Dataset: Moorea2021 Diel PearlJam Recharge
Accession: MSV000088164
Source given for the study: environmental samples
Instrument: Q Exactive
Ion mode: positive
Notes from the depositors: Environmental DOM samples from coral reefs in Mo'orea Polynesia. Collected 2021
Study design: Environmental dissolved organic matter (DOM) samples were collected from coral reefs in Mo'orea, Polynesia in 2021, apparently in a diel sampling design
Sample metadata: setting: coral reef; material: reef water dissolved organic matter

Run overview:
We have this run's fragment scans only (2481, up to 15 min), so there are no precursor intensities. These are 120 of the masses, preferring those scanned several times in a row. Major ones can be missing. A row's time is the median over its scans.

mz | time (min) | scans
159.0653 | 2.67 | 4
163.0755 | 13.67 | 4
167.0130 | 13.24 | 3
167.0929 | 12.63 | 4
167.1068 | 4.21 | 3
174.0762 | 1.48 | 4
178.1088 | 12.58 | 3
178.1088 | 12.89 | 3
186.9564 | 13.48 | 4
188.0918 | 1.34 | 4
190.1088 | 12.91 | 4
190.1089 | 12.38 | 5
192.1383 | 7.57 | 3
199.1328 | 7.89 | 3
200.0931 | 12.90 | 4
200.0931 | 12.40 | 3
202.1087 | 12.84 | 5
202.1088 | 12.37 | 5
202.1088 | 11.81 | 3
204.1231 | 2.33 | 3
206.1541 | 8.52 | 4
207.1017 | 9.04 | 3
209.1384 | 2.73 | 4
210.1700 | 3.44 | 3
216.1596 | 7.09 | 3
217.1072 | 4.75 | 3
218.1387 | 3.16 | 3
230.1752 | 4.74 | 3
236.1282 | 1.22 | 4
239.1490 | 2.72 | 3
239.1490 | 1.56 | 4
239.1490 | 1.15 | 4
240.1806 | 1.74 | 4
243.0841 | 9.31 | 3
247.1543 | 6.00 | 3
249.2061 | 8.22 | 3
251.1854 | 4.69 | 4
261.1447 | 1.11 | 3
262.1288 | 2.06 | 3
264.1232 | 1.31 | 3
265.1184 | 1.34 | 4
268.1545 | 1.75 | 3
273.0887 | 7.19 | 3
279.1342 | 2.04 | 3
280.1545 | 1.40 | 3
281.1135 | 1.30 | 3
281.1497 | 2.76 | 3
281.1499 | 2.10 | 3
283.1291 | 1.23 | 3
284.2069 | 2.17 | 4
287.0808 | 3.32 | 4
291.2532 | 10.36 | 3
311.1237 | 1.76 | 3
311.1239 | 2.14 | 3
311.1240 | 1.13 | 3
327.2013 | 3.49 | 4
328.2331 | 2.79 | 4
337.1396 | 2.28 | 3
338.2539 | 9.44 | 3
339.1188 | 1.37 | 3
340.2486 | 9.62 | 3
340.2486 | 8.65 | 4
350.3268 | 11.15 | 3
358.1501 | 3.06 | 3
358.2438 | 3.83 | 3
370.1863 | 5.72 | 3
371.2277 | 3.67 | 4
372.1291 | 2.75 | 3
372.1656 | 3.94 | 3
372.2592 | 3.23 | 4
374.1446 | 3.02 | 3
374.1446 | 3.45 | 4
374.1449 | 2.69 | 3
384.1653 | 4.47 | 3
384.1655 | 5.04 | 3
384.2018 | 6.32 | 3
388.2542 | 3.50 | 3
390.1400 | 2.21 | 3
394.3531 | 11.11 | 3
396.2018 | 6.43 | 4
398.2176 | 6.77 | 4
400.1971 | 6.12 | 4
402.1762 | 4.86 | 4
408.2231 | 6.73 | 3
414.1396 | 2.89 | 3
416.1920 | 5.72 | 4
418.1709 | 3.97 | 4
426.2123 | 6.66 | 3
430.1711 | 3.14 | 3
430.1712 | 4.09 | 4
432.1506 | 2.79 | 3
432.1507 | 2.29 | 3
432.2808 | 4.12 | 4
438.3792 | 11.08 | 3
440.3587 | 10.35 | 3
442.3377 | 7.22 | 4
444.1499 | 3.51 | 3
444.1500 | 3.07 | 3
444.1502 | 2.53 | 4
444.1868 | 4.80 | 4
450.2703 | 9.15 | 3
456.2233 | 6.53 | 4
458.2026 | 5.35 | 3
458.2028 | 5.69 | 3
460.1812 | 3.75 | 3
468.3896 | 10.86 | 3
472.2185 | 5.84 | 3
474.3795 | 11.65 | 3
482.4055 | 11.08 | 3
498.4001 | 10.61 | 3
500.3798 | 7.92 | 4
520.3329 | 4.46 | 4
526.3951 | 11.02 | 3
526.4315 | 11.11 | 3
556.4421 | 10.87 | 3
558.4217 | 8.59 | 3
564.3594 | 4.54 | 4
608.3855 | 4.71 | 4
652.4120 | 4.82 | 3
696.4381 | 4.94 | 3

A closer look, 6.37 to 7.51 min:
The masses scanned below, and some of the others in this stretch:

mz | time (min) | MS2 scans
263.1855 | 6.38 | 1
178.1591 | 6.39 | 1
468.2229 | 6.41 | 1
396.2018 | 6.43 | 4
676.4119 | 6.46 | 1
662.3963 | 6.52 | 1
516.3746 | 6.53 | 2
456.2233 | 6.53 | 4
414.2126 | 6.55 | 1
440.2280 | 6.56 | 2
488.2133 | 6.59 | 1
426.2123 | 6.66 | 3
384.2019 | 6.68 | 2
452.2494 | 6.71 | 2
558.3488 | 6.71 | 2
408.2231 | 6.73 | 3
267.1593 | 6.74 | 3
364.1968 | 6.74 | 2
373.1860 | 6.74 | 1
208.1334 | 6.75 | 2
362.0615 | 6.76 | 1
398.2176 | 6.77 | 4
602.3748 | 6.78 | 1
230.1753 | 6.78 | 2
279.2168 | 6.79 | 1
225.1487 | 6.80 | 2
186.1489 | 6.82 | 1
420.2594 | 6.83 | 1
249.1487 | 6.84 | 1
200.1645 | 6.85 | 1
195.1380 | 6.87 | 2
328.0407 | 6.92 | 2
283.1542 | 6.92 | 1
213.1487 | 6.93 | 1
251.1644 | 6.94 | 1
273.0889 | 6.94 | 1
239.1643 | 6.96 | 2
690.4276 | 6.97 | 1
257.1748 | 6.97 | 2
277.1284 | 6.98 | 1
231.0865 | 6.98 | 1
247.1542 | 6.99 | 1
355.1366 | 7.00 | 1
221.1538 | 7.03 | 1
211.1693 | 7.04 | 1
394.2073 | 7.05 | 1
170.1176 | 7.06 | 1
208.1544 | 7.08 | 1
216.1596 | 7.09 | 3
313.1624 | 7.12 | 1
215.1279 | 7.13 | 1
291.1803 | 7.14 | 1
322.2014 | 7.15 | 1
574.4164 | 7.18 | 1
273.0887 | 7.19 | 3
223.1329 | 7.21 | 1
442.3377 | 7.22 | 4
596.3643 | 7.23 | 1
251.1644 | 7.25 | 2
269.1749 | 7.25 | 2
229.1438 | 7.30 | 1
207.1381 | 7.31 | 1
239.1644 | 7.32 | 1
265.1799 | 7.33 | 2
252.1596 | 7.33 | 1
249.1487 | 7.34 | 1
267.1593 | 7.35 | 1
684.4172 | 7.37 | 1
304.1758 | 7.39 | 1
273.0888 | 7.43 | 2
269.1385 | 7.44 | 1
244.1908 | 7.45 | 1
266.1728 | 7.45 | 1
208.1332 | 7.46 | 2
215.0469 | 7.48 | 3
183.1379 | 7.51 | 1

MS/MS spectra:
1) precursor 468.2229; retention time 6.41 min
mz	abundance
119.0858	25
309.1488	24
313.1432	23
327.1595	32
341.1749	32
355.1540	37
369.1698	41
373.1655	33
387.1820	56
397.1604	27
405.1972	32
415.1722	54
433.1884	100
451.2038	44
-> C23H34NO9+; most likely C23H30O9 as [M+NH4]+. No structure assigned.
Fragment ions: 119.0858 = C9H11+; 309.1488 = C20H21O3+; 327.1595 = C20H23O4+; 341.1749 = C21H25O4+; 355.1540 = C21H23O5+; 369.1698 = C22H25O5+; 373.1655 = C21H25O6+

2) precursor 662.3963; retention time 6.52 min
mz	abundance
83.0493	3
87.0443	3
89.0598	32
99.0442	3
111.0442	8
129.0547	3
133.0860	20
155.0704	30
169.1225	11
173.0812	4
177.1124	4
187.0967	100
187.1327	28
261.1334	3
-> Formula candidates: C29H60NO15+, score 0.86. If right, neutral C29H56O15, [M+NH4]+. If C29H60NO15+: assigned product ions: 187.1327 C10H19O3+, 187.0967 C9H15O4+, 177.1124 C8H17O4+, 173.0812 C8H13O4+, 169.1225 C10H17O2+, 155.0704 C8H11O3+, 133.0860 C6H13O3+, 111.0442 C6H7O2+, 89.0598 C4H9O2+.

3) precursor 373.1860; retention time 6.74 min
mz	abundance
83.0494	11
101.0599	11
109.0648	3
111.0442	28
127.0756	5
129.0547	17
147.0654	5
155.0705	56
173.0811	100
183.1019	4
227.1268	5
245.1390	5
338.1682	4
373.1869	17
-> C18H29O8+; most likely C18H28O8 as [M+H]+. No structure assigned.
Fragment ions: 83.0494 = C5H7O+; 101.0599 = C5H9O2+; 111.0442 = C6H7O2+; 127.0756 = C7H11O2+; 129.0547 = C6H9O3+; 147.0654 = C6H11O4+; 155.0705 = C8H11O3+; 173.0811 = C8H13O4+; 183.1019 = C10H15O3+; 245.1390 = C12H21O5+; 373.1869 = C18H29O8+ (precursor)
Candidates for C18H28O8 [M+H]+, with the chance of each: O=C1CCCCC(=O)OCCOC(=O)CCCCC(=O)OCCCCO1 (in silico) 0.12; O=C1CCCCC(=O)OCCCCOC(=O)CCC(=O)OCCCCO1 (in silico) 0.03; other 0.85

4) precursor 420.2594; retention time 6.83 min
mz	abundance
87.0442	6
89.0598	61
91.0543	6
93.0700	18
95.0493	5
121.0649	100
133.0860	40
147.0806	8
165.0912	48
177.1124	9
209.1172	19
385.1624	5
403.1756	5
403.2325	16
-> [M+NH4]+ of C20H34O8, probably OCCOCCOCCOCCOCCOCCOCCOc1ccccc1. Class: Phenol ethers.
Fragment ions: 87.0442 = C4H7O2+; 89.0598 = C4H9O2+ (*CCOCCO); 91.0543 = C7H7+; 93.0700 = C7H9+; 95.0493 = C6H7O+ (*Oc1ccccc1); 121.0649 = C8H9O+ (*CCOc1ccccc1); 133.0860 = C6H13O3+ (*CCOCCOCCO); 147.0806 = C10H11O+; 165.0912 = C10H13O2+ (*CCOCCOc1ccccc1); 177.1124 = C8H17O4+ (*CCOCCOCCOCCO); 209.1172 = C12H17O3+ (*CCOCCOCCOc1ccccc1); 403.2325 = C20H35O8+
Candidates for C20H34O8 [M+NH4]+, with the chance of each: OCCOCCOCCOCCOCCOCCOCCOc1ccccc1 0.78; other 0.22

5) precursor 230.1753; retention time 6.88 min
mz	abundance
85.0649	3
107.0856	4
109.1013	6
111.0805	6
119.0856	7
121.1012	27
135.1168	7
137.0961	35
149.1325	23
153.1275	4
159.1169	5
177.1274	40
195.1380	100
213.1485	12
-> C12H24NO3+; most likely C12H20O3 as [M+NH4]+. No structure assigned. Class: Lactones.
Fragment ions: 109.1013 = C8H13+; 111.0805 = C7H11O+; 119.0856 = C9H11+; 121.1012 = C9H13+; 135.1168 = C10H15+; 137.0961 = C9H13O+; 149.1325 = C11H17+; 159.1169 = C12H15+; 177.1274 = C12H17O+; 195.1380 = C12H19O2+; 213.1485 = C12H21O3+

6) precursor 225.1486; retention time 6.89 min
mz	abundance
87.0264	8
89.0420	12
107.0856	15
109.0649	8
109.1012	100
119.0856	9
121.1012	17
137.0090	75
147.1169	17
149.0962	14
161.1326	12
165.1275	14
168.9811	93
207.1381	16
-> C13H21O3+; most likely C13H20O3 as [M+H]+. No structure assigned.
Fragment ions: 107.0856 = C8H11+; 109.0649 = C7H9O+; 109.1012 = C8H13+; 119.0856 = C9H11+; 121.1012 = C9H13+; 147.1169 = C11H15+; 149.0962 = C10H13O+; 161.1326 = C12H17+; 165.1275 = C11H17O+; 207.1381 = C13H19O2+

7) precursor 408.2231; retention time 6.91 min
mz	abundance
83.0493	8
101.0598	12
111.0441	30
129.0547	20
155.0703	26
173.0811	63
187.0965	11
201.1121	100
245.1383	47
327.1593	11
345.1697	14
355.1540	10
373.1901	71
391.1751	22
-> C18H34NO9+; most likely C18H30O9 as [M+NH4]+. No structure assigned.
Fragment ions: 83.0493 = C5H7O+; 101.0598 = C5H9O2+; 111.0441 = C6H7O2+; 129.0547 = C6H9O3+; 155.0703 = C8H11O3+; 173.0811 = C8H13O4+; 187.0965 = C9H15O4+; 201.1121 = C10H17O4+; 245.1383 = C12H21O5+
Candidates for C18H30O9 [M+NH4]+, with the chance of each: O=C(O)CCCCC(=O)OCCCCOC(=O)CCCCC(=O)OCCO (in silico) 0.13; other 0.87

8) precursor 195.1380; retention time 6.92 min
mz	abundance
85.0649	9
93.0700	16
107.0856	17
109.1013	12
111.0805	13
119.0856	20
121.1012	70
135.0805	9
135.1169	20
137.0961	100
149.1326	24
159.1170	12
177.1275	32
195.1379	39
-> Composition C12H19O2+; not identified further.
Fragment ions: 85.0649 = C5H9O+; 93.0700 = C7H9+; 107.0856 = C8H11+; 109.1013 = C8H13+; 111.0805 = C7H11O+; 119.0856 = C9H11+; 121.1012 = C9H13+; 135.0805 = C9H11O+; 135.1169 = C10H15+; 137.0961 = C9H13O+; 149.1326 = C11H17+; 159.1170 = C12H15+; 177.1275 = C12H17O+; 195.1379 = C12H19O2+ (precursor)

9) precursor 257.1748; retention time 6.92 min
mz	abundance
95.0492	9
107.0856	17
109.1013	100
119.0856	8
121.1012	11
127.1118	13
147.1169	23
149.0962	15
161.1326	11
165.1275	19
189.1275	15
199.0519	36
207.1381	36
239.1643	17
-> C14H25O4+; most likely C14H24O4 as [M+H]+. No structure assigned.
Fragment ions: 95.0492 = C6H7O+; 107.0856 = C8H11+; 109.1013 = C8H13+; 119.0856 = C9H11+; 121.1012 = C9H13+; 127.1118 = C8H15O+; 147.1169 = C11H15+; 161.1326 = C12H17+; 165.1275 = C11H17O+; 189.1275 = C13H17O+; 207.1381 = C13H19O2+; 239.1643 = C14H23O3+

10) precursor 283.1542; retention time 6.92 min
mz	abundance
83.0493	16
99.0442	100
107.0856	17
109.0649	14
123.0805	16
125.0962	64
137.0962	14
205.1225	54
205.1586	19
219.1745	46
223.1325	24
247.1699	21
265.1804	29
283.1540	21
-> Composition C15H23O5+; not identified further.
Fragment ions: 83.0493 = C5H7O+; 99.0442 = C5H7O2+; 107.0856 = C8H11+; 109.0649 = C7H9O+; 123.0805 = C8H11O+; 125.0962 = C8H13O+; 137.0962 = C9H13O+; 205.1225 = C13H17O2+; 205.1586 = C14H21O+; 223.1325 = C13H19O3+; 283.1540 = C15H23O5+ (precursor)

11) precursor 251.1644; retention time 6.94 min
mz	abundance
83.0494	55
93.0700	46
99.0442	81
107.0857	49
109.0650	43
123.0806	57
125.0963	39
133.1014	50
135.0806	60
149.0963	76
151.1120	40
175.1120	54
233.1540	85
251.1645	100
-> Composition C15H23O3+; not identified further.
Fragment ions: 83.0494 = C5H7O+; 93.0700 = C7H9+; 99.0442 = C5H7O2+; 107.0857 = C8H11+; 109.0650 = C7H9O+; 123.0806 = C8H11O+; 125.0963 = C8H13O+; 133.1014 = C10H13+; 135.0806 = C9H11O+; 149.0963 = C10H13O+; 151.1120 = C10H15O+; 175.1120 = C12H15O+; 233.1540 = C15H21O2+; 251.1645 = C15H23O3+ (precursor)

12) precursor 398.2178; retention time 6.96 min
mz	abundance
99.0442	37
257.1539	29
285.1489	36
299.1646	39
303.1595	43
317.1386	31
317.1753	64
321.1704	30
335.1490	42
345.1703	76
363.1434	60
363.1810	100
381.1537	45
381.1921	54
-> C20H32NO7+; most likely C20H28O7 as [M+NH4]+. No structure assigned.
Fragment ions: 99.0442 = C5H7O2+; 257.1539 = C17H21O2+; 285.1489 = C18H21O3+; 299.1646 = C19H23O3+; 303.1595 = C18H23O4+; 317.1386 = C18H21O5+; 317.1753 = C19H25O4+; 321.1704 = C18H25O5+; 335.1490 = C18H23O6+; 345.1703 = C20H25O5+; 363.1810 = C20H27O6+; 381.1921 = C20H29O7+

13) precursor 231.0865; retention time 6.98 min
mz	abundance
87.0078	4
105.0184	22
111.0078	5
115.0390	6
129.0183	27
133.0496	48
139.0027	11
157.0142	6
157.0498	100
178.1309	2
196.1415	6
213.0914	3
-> C10H15O6+; most likely C10H14O6 as [M+H]+. No structure assigned.
Fragment ions: 105.0184 = C3H5O4+; 111.0078 = C5H3O3+; 115.0390 = C5H7O3+; 129.0183 = C5H5O4+; 133.0496 = C5H9O4+; 157.0142 = C6H5O5+; 157.0498 = C7H9O4+
Candidates, with the chance of each: 5-ethoxy-3-ethoxycarbonyl-3-hydroxy-5-oxopentanoic acid, CCOC(=O)CC(O)(CC(=O)O)C(=O)OCC as [M+H-H2O]+ 0.07; CCOC(=O)CC(=O)CC(=O)C(=O)OCC as [M+H]+ (in silico) 0.06; CCOC(=O)CC(O)(CC(=O)OCC)C(=O)O as [M+H-H2O]+ 0.05; other 0.82

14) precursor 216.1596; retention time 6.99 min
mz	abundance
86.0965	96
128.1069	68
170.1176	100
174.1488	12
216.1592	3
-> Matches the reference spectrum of Ethyl 3-(N-butylacetamido)propionate. Formula C11H21NO3, ion [M+H]+, structure C(C)OC(=O)CCN(CCCC)C(C)=O. (Organic acids and derivatives / Carboxylic acids and derivatives).
Fragment ions: 86.0965 = C5H12N+; 128.1069 = C7H14NO+ (*CN(CCCC)C(C)=O); 170.1176 = C9H16NO2+; 174.1488 = C9H20NO2+; 216.1592 = C11H22NO3+ (precursor)

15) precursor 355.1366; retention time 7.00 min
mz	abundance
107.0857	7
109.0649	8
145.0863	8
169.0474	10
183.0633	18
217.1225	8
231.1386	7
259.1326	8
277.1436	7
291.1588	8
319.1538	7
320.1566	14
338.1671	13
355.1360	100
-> Best ion formula, uncertain: C15H24NaO8+.
Fragment ions: 107.0857 = C8H11+; 109.0649 = C7H9O+; 145.0863 = C7H13O3+; 169.0474 = C6H10NaO4+; 183.0633 = C7H12NaO4+; 217.1225 = C14H17O2+; 355.1360 = C15H24NaO8+ (precursor)

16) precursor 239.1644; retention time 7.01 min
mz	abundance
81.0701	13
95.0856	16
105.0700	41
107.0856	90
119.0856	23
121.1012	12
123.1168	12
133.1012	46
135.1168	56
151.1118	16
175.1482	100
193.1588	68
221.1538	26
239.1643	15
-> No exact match. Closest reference: 5-hydroxyculmorin, CC1(C)C(O)CCC2(C)C3C(O)CC2(C)C(O)C31 ([M+H-H2O]+ 237.1849), shifted by +1.9793 (+O -CH2). That gives C14H23O3+. The link is tentative.
Fragment ions: 81.0701 = C6H9+; 95.0856 = C7H11+; 105.0700 = C8H9+; 107.0856 = C8H11+; 119.0856 = C9H11+; 121.1012 = C9H13+; 123.1168 = C9H15+; 133.1012 = C10H13+; 135.1168 = C10H15+; 151.1118 = C10H15O+; 175.1482 = C13H19+; 193.1588 = C13H21O+; 221.1538 = C14H21O2+; 239.1643 = C14H23O3+ (precursor)

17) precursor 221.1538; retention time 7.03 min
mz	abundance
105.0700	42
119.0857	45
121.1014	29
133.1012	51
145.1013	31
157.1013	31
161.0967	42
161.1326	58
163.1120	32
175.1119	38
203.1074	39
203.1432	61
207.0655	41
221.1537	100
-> Composition C14H21O2+; not identified further.
Fragment ions: 105.0700 = C8H9+; 119.0857 = C9H11+; 121.1014 = C9H13+; 133.1012 = C10H13+; 145.1013 = C11H13+; 157.1013 = C12H13+; 161.0967 = C11H13O+; 161.1326 = C12H17+; 163.1120 = C11H15O+; 175.1119 = C12H15O+; 203.1432 = C14H19O+; 221.1537 = C14H21O2+ (precursor)

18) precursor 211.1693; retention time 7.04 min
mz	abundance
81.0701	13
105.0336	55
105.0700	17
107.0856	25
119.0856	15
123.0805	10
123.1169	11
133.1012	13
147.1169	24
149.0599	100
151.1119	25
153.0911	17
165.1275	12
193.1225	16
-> C13H23O2+; most likely C13H22O2 as [M+H]+. No structure assigned.

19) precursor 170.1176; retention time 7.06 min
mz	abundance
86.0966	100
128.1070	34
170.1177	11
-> Composition C9H16NO2+; not identified further. Possibly formed in the source.
Fragment ions: 86.0966 = C5H12N+; 128.1070 = C7H14NO+; 170.1177 = C9H16NO2+ (precursor)

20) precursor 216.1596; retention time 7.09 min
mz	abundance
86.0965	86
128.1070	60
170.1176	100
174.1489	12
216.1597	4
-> [M+H]+ of C11H21NO3: Ethyl 3-(N-butylacetamido)propionate, CCCCN(CCC(=O)OCC)C(C)=O. Class: Carboxylic acids and derivatives.
Fragment ions: 86.0965 = C5H12N+; 128.1070 = C7H14NO+ (*CN(CCCC)C(C)=O); 170.1176 = C9H16NO2+; 174.1489 = C9H20NO2+; 216.1597 = C11H22NO3+ (precursor)
Candidates for C11H21NO3 [M+H]+, with the chance of each: Ethyl 3-(N-butylacetamido)propionate, CCCCN(CCC(=O)OCC)C(C)=O 0.96; other 0.04

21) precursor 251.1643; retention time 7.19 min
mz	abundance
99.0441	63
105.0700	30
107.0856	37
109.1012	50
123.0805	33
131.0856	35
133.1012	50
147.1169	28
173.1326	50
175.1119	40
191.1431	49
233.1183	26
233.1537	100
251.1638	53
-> Composition C15H23O3+; not identified further.
Fragment ions: 99.0441 = C5H7O2+; 105.0700 = C8H9+; 107.0856 = C8H11+; 109.1012 = C8H13+; 123.0805 = C8H11O+; 131.0856 = C10H11+; 133.1012 = C10H13+; 147.1169 = C11H15+; 173.1326 = C13H17+; 175.1119 = C12H15O+; 191.1431 = C13H19O+; 233.1537 = C15H21O2+; 251.1638 = C15H23O3+ (precursor)

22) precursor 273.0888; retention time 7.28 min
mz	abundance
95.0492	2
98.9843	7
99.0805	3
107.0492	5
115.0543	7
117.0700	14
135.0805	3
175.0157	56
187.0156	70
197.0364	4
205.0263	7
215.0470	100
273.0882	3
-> Composition C14H18KO3+; not identified further. This ion alone may not settle the call.
Fragment ions: 98.9843 = C2H4KO2+; 107.0492 = C7H7O+; 115.0543 = C9H7+; 117.0700 = C9H9+; 175.0157 = C8H8KO2+; 187.0156 = C9H8KO2+; 205.0263 = C9H10KO3+; 215.0470 = C11H12KO2+; 273.0882 = C14H18KO3+ (precursor)

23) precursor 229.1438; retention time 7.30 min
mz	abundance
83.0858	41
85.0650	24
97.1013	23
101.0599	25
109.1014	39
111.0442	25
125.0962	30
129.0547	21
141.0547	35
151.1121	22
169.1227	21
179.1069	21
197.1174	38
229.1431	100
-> Composition C12H21O4+; not identified further.
Fragment ions: 83.0858 = C6H11+; 85.0650 = C5H9O+; 97.1013 = C7H13+; 101.0599 = C5H9O2+; 109.1014 = C8H13+; 111.0442 = C6H7O2+; 125.0962 = C8H13O+; 129.0547 = C6H9O3+; 141.0547 = C7H9O3+; 151.1121 = C10H15O+; 169.1227 = C10H17O2+; 179.1069 = C11H15O2+; 197.1174 = C11H17O3+; 229.1431 = C12H21O4+ (precursor)

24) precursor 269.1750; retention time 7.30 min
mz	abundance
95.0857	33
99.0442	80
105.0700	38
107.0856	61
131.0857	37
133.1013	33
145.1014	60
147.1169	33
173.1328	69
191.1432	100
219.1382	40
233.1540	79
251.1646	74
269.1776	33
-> Composition C15H25O4+; not identified further.
Fragment ions: 95.0857 = C7H11+; 99.0442 = C5H7O2+; 105.0700 = C8H9+; 107.0856 = C8H11+; 131.0857 = C10H11+; 133.1013 = C10H13+; 145.1014 = C11H13+; 147.1169 = C11H15+; 173.1328 = C13H17+; 191.1432 = C13H19O+; 219.1382 = C14H19O2+; 233.1540 = C15H21O2+; 251.1646 = C15H23O3+; 269.1776 = C15H25O4+ (precursor)

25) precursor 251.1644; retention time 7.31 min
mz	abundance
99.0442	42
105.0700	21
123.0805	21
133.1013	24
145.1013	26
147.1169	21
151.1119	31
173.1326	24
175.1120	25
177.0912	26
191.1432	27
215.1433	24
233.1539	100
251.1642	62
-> Composition C15H23O3+; not identified further.
Fragment ions: 99.0442 = C5H7O2+; 105.0700 = C8H9+; 123.0805 = C8H11O+; 133.1013 = C10H13+; 145.1013 = C11H13+; 147.1169 = C11H15+; 151.1119 = C10H15O+; 173.1326 = C13H17+; 175.1120 = C12H15O+; 177.0912 = C11H13O2+; 191.1432 = C13H19O+; 215.1433 = C15H19O+; 233.1539 = C15H21O2+; 251.1642 = C15H23O3+ (precursor)

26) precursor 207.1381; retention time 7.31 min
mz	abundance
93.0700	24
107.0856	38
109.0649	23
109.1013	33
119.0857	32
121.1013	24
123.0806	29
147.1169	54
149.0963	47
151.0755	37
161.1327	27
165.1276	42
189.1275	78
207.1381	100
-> Composition C13H19O2+; not identified further.
Fragment ions: 93.0700 = C7H9+; 107.0856 = C8H11+; 109.0649 = C7H9O+; 109.1013 = C8H13+; 119.0857 = C9H11+; 121.1013 = C9H13+; 123.0806 = C8H11O+; 147.1169 = C11H15+; 149.0963 = C10H13O+; 151.0755 = C9H11O2+; 161.1327 = C12H17+; 165.1276 = C11H17O+; 189.1275 = C13H17O+; 207.1381 = C13H19O2+ (precursor)

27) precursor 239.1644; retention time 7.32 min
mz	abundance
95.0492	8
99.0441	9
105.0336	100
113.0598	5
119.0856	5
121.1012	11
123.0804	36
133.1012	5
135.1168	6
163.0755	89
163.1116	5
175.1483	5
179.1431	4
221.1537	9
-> Composition C14H23O3+; not identified further.
Fragment ions: 95.0492 = C6H7O+; 99.0441 = C5H7O2+; 105.0336 = C7H5O+; 113.0598 = C6H9O2+; 119.0856 = C9H11+; 121.1012 = C9H13+; 123.0804 = C8H11O+; 133.1012 = C10H13+; 135.1168 = C10H15+; 163.1116 = C11H15O+; 175.1483 = C13H19+; 179.1431 = C12H19O+; 221.1537 = C14H21O2+

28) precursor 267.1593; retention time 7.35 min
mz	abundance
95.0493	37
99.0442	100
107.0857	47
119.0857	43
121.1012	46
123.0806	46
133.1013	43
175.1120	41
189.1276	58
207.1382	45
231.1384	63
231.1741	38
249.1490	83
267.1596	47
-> Composition C15H23O4+; not identified further.
Fragment ions: 95.0493 = C6H7O+; 99.0442 = C5H7O2+; 107.0857 = C8H11+; 119.0857 = C9H11+; 121.1012 = C9H13+; 123.0806 = C8H11O+; 133.1013 = C10H13+; 175.1120 = C12H15O+; 189.1276 = C13H17O+; 207.1382 = C13H19O2+; 231.1384 = C15H19O2+; 249.1490 = C15H21O3+; 267.1596 = C15H23O4+ (precursor)

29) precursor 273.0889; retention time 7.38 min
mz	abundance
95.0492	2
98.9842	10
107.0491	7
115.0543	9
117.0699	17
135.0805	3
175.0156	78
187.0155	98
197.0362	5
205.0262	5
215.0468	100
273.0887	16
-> Composition C14H18KO3+; not identified further. This ion alone may not settle the call.
Fragment ions: 98.9842 = C2H4KO2+; 107.0491 = C7H7O+; 115.0543 = C9H7+; 117.0699 = C9H9+; 175.0156 = C8H8KO2+; 187.0155 = C9H8KO2+; 197.0362 = C11H10KO+; 205.0262 = C9H10KO3+; 215.0468 = C11H12KO2+; 273.0887 = C14H18KO3+ (precursor)

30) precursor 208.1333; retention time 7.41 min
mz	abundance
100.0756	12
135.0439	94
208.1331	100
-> Composition C12H18NO2+; not identified further. Class: Benzene and substituted derivatives.
Fragment ions: 100.0756 = C5H10NO+; 135.0439 = C8H7O2+; 208.1331 = C12H18NO2+ (precursor)

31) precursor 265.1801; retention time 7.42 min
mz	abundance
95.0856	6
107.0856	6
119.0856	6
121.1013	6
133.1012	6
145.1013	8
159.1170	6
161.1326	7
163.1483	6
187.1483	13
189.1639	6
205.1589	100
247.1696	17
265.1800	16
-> Composition C16H25O3+; not identified further.
Fragment ions: 95.0856 = C7H11+; 107.0856 = C8H11+; 119.0856 = C9H11+; 121.1013 = C9H13+; 133.1012 = C10H13+; 145.1013 = C11H13+; 159.1170 = C12H15+; 161.1326 = C12H17+; 163.1483 = C12H19+; 187.1483 = C14H19+; 189.1639 = C14H21+; 205.1589 = C14H21O+; 247.1696 = C16H23O2+; 265.1800 = C16H25O3+ (precursor)

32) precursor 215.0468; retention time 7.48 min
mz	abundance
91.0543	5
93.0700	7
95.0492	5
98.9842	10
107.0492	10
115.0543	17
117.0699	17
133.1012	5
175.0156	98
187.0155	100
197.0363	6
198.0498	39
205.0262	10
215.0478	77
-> C9H12O4P+; most likely C9H11O4P as [M+H]+. No structure assigned.
Fragment ions: 91.0543 = C7H7+; 93.0700 = C7H9+; 95.0492 = C6H7O+; 98.9842 = H4O4P+; 107.0492 = C7H7O+; 115.0543 = C9H7+; 117.0699 = C9H9+; 175.0156 = C6H8O4P+; 187.0155 = C7H8O4P+; 197.0363 = C9H10O3P+; 215.0478 = C9H12O4P+ (precursor)

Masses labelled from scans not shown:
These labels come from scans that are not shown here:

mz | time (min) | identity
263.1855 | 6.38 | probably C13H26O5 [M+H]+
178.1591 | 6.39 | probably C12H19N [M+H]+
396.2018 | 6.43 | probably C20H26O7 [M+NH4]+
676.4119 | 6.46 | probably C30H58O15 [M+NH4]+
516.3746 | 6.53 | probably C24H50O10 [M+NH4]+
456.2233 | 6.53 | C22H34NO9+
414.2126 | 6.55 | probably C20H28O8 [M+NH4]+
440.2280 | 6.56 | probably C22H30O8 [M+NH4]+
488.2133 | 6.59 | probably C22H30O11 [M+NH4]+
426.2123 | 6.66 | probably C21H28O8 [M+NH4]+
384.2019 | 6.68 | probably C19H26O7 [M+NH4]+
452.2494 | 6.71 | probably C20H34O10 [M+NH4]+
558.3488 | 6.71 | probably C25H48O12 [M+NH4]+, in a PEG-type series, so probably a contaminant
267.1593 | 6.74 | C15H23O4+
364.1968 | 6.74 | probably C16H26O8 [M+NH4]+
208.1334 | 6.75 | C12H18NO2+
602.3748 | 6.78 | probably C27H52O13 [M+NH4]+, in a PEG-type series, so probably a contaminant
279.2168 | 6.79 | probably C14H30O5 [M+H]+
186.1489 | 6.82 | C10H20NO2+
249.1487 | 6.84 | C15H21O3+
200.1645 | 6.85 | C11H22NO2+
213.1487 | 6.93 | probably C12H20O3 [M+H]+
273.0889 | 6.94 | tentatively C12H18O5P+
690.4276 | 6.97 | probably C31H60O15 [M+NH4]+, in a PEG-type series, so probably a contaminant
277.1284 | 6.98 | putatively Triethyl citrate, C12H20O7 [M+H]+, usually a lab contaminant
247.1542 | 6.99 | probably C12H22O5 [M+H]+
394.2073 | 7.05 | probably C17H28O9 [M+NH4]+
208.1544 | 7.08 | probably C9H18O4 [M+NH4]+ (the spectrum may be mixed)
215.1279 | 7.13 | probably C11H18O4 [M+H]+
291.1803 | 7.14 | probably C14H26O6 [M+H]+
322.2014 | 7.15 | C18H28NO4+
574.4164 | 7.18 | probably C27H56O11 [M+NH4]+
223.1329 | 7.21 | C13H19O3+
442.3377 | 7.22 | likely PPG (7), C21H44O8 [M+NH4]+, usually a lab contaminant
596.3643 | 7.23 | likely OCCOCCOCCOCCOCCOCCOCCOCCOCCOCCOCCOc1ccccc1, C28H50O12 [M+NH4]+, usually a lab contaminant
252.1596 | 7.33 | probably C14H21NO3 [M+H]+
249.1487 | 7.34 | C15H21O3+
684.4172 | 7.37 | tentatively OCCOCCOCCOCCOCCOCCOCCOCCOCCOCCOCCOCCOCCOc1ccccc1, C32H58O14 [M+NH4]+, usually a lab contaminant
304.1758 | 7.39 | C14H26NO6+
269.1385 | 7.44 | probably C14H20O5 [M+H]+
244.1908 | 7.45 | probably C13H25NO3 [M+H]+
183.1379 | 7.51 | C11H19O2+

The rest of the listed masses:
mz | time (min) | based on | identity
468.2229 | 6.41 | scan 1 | probably C23H30O9 [M+NH4]+
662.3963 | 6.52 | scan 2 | unassigned
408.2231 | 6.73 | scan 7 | probably C18H30O9 [M+NH4]+
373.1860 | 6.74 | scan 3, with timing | probably [M+H-H2O]+ of the molecule that gives 408.2231 (C18H30O9)
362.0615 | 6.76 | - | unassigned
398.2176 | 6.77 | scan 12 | probably C20H28O7 [M+NH4]+
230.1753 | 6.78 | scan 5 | probably C12H20O3 [M+NH4]+
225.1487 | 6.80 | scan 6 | probably C13H20O3 [M+H]+
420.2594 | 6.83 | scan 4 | likely OCCOCCOCCOCCOCCOCCOCCOc1ccccc1, C20H34O8 [M+NH4]+, usually a lab contaminant
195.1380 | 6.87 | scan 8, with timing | probably [M+H-H2O]+ of the molecule that gives 213.1487 (C12H20O3)
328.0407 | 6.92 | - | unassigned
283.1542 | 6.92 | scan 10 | C15H23O5+
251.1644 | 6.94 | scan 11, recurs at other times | C15H23O3+ (perhaps background, or a peak's tail)
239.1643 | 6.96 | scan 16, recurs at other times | C14H23O3+ (perhaps background, or a peak's tail)
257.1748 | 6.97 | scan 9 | probably C14H24O4 [M+H]+
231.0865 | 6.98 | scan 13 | probably C10H14O6 [M+H]+
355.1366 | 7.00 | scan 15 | tentatively C15H24NaO8+
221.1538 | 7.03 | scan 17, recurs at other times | C14H21O2+ (perhaps background, or a peak's tail)
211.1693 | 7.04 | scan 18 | probably C13H22O2 [M+H]+
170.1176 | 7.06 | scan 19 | C9H16NO2+
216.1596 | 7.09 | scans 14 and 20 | putatively Ethyl 3-(N-butylacetamido)propionate, C11H21NO3 [M+H]+
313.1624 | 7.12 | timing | probably [M+Na]+ of the molecule that gives 291.1803 (C14H26O6)
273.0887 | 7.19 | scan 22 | probably C14H18KO3+
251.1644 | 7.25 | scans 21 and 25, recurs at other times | C15H23O3+ (perhaps background, or a peak's tail)
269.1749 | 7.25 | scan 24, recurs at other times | C15H25O4+ (perhaps background, or a peak's tail)
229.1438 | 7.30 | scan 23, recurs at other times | C12H21O4+ (perhaps background, or a peak's tail)
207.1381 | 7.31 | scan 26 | C13H19O2+
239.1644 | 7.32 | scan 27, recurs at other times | C14H23O3+ (perhaps background, or a peak's tail)
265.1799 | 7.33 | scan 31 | C16H25O3+
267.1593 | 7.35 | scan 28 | C15H23O4+
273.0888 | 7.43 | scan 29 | probably C14H18KO3+
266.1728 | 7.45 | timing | probably [M+Na]+ of the molecule that gives 244.1908 (C13H25NO3)
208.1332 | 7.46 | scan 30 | C12H18NO2+
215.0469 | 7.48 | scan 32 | probably C9H11O4P [M+H]+

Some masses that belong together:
- At 6.73 min, 2 masses probably come from one molecule, C18H30O9: 408.2231 [M+NH4]+ and 373.1860 [M+H-H2O]+.
- At 6.93 min, 2 masses probably come from one molecule, C12H20O3: 213.1487 [M+H]+ and 195.1380 [M+H-H2O]+.
- At 7.14 min, 2 masses probably come from one molecule, C14H26O6: 291.1803 [M+H]+ and 313.1624 [M+Na]+.
- At 7.45 min, 2 masses probably come from one molecule, C13H25NO3: 244.1908 [M+H]+ and 266.1728 [M+Na]+.